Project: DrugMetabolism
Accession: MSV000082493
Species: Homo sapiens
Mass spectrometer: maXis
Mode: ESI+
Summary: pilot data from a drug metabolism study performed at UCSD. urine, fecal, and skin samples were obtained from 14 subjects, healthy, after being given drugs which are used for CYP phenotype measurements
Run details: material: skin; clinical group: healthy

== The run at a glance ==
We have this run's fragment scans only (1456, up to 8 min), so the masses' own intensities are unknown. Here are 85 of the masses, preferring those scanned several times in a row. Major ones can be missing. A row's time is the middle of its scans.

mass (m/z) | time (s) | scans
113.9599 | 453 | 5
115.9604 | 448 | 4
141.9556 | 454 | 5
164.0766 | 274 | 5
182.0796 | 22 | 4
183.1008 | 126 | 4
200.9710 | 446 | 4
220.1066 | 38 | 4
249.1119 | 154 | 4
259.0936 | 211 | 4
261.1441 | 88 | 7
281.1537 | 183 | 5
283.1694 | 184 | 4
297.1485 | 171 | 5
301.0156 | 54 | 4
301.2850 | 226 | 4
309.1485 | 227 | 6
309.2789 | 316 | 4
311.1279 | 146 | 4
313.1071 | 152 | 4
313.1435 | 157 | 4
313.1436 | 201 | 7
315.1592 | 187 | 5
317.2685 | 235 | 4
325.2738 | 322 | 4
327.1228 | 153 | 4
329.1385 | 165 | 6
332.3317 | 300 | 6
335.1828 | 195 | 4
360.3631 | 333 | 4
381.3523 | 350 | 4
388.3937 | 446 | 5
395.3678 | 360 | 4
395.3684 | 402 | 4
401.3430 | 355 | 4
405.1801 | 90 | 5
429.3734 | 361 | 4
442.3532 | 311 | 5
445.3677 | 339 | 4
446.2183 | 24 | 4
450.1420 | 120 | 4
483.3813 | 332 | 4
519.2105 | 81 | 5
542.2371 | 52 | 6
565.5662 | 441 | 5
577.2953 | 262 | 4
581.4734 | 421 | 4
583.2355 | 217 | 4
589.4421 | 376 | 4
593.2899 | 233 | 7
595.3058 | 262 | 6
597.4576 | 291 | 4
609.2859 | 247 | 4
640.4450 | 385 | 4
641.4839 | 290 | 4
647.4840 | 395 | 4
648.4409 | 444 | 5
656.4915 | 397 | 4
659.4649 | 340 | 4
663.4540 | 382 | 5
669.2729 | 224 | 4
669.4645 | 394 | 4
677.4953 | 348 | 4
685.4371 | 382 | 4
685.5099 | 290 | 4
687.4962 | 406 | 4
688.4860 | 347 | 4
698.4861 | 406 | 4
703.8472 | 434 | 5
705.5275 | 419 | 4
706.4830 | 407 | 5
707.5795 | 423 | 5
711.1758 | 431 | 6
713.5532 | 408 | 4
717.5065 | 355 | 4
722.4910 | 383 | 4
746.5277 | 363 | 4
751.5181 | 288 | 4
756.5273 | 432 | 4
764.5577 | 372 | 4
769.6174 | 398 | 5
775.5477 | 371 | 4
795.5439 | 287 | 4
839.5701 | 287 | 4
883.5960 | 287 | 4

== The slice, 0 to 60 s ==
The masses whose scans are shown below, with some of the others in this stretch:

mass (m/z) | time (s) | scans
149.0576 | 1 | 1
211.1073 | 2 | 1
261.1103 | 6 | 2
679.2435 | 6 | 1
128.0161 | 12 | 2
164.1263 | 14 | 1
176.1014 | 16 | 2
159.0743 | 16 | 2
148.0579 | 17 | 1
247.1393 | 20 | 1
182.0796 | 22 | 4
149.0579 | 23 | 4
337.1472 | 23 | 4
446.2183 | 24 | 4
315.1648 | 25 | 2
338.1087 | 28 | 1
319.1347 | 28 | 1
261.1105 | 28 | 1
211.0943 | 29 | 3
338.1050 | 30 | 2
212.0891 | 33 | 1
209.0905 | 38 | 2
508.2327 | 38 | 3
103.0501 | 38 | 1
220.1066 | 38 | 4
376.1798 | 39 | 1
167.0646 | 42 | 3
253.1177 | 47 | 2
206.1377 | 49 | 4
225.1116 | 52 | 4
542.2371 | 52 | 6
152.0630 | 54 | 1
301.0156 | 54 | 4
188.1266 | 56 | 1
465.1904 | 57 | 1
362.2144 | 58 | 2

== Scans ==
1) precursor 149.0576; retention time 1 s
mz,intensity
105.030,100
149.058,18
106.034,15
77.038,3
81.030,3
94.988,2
Best ion formula, uncertain: C7H10NaO2+. A better scan would help confirm this.
Annotated peaks:
  m/z 149.058 precursor
  m/z 105.030 C5H6NaO+

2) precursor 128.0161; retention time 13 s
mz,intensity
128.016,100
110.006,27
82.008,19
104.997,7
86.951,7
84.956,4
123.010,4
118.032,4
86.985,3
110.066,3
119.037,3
Tentatively Pyrithione, On1ccccc1=S (C5H5NOS, [M+H]+).

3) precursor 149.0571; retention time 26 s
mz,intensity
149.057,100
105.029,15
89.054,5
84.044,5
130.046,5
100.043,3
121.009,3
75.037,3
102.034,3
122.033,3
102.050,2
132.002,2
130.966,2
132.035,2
Best ion formula, uncertain: C7H10NaO2+. A better scan would help confirm this.

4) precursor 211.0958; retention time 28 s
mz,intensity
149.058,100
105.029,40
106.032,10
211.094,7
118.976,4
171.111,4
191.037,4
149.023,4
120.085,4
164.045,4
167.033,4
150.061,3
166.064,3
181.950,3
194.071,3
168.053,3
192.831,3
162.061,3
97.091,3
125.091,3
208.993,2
[M+H]+ of C11H14O4, probably 2-(2-Hydroxyethoxy)ethyl benzoate, O=C(OCCOCCO)c1ccccc1. Class: Benzene and substituted derivatives. A better scan would help confirm this.
Annotated peaks:
  m/z 211.094 precursor
  m/z 149.058 C9H9O2+
Ranked candidates for C11H14O4 [M+H]+:
  2-(2-Hydroxyethoxy)ethyl benzoate, O=C(OCCOCCO)c1ccccc1 (0.77)
  none of these (0.23)

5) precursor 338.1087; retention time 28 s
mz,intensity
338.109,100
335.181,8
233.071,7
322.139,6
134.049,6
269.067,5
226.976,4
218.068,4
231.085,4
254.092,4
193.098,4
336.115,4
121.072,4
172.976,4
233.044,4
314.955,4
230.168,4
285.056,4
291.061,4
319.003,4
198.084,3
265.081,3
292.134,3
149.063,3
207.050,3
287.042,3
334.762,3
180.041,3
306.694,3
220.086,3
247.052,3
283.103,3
Best ion formula, uncertain: C12H20NO10+. This ion alone may not settle the call.

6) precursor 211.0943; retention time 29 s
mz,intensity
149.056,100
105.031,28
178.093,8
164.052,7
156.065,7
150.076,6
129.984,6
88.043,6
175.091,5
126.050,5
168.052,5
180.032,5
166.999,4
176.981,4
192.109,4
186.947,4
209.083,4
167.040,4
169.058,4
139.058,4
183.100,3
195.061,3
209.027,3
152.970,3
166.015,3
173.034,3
Ion formula C11H15O4+; adduct and structure open. A better scan would help confirm this. Much of the strong signal is not assigned to this ion.

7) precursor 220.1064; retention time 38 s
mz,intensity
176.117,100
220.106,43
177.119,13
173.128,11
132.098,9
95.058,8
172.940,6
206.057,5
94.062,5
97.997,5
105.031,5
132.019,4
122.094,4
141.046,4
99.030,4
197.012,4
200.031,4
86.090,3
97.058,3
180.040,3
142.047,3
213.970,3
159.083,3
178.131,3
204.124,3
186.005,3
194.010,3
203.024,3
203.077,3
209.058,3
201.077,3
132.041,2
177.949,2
Precursor loses CO2 to 176.117. Candidate ion formulas, none certain: C11H14N3O2+ 0.55. The first would be C11H13N3O2 as [M+H]+. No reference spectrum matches.

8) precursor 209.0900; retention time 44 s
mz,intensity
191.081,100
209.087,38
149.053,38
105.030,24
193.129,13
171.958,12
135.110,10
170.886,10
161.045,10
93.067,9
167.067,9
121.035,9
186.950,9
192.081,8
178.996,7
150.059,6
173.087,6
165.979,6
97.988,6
Best ion formula, uncertain: C8H14N2NaO3+. A better scan would help confirm this.

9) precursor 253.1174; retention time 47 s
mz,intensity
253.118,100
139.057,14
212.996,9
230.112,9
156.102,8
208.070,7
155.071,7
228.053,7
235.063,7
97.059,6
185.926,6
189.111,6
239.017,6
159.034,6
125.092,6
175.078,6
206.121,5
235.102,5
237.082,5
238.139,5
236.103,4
Best ion formula, uncertain: C12H17N2O4+. A better scan would help confirm this.

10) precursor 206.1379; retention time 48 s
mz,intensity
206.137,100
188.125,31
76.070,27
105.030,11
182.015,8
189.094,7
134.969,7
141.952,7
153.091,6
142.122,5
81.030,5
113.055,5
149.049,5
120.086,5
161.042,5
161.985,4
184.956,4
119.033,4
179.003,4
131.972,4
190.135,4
Ion formula C9H20NO4+; adduct and structure open. A better scan would help confirm this.

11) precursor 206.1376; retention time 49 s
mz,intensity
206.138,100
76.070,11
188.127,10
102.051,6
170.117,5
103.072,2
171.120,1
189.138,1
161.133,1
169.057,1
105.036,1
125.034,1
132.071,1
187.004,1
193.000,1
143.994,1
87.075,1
Ion formula C9H20NO4+; adduct and structure open. A better scan would help confirm this.

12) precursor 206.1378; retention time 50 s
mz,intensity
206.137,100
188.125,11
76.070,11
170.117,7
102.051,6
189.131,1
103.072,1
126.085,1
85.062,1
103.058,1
Ion formula C9H20NO4+; adduct and structure open. A better scan would help confirm this.

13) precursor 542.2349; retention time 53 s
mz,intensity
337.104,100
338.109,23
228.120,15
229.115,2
Candidate ion formulas, none certain: C22H41NO12P+ 0.15. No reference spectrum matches.

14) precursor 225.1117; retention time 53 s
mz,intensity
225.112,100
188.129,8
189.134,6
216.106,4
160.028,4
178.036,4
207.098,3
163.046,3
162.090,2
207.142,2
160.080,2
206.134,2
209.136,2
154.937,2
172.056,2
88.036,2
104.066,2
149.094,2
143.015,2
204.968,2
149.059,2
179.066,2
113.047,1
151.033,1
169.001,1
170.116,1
Best ion formula, uncertain: C12H17O4+. The call may need more than this one scan.

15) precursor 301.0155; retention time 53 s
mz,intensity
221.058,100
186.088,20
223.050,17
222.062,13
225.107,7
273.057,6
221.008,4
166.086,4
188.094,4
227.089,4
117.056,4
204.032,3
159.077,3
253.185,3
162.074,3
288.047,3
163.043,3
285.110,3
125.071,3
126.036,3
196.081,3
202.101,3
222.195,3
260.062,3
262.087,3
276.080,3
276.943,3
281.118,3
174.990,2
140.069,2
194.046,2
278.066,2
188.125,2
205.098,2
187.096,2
Precursor loses SO3 to 221.058. Candidate ion formulas, none certain: C10H10ClN4O3S+ 0.11. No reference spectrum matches.

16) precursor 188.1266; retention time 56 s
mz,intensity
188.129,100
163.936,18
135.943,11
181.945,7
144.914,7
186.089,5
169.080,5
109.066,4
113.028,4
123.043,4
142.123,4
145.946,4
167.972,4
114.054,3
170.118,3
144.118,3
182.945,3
Formula: undetermined. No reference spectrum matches.

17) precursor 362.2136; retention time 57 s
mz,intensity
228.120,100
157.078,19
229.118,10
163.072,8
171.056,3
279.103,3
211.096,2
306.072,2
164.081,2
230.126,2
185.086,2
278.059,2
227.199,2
Best ion formula, uncertain: C24H28NO2+. The call may need more than this one scan. Much of the strong signal is not assigned to this ion.

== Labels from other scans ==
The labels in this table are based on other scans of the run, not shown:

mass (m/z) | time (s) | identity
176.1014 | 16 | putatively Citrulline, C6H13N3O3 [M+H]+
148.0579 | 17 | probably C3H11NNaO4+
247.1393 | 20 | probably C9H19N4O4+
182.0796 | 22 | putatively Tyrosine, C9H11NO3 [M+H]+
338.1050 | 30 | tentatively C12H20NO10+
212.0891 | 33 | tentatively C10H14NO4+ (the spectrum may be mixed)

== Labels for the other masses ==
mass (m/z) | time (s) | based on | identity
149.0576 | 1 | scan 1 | tentatively C7H10NaO2+
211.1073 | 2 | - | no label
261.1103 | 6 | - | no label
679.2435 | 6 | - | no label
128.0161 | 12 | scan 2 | tentatively Pyrithione, C5H5NOS [M+H]+
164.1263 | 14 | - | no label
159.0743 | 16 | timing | probably [M+H-NH3]+ of the molecule that gives 176.1014 (putatively Citrulline)
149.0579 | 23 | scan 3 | tentatively C7H10NaO2+
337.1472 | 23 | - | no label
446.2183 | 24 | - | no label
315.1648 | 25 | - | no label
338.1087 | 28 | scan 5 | tentatively C12H20NO10+
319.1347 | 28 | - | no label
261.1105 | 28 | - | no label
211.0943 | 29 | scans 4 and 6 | likely 2-(2-Hydroxyethoxy)ethyl benzoate, C11H14O4 [M+H]+, usually a lab contaminant
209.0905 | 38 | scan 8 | tentatively C8H14N2NaO3+
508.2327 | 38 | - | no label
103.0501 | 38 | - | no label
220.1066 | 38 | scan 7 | no label
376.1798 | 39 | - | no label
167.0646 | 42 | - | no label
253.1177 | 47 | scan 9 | tentatively C12H17N2O4+
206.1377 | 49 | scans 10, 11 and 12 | probably C9H20NO4+
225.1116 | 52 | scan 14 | tentatively C12H17O4+
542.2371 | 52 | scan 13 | no label
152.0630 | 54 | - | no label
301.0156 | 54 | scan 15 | no label
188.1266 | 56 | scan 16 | no label
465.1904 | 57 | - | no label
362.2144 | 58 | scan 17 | tentatively C24H28NO2+ (the spectrum may be mixed)

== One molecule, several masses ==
- At 16 s, 2 masses probably come from one molecule, putatively Citrulline (C6H13N3O3): 176.1014 [M+H]+ and 159.0743 [M+H-NH3]+.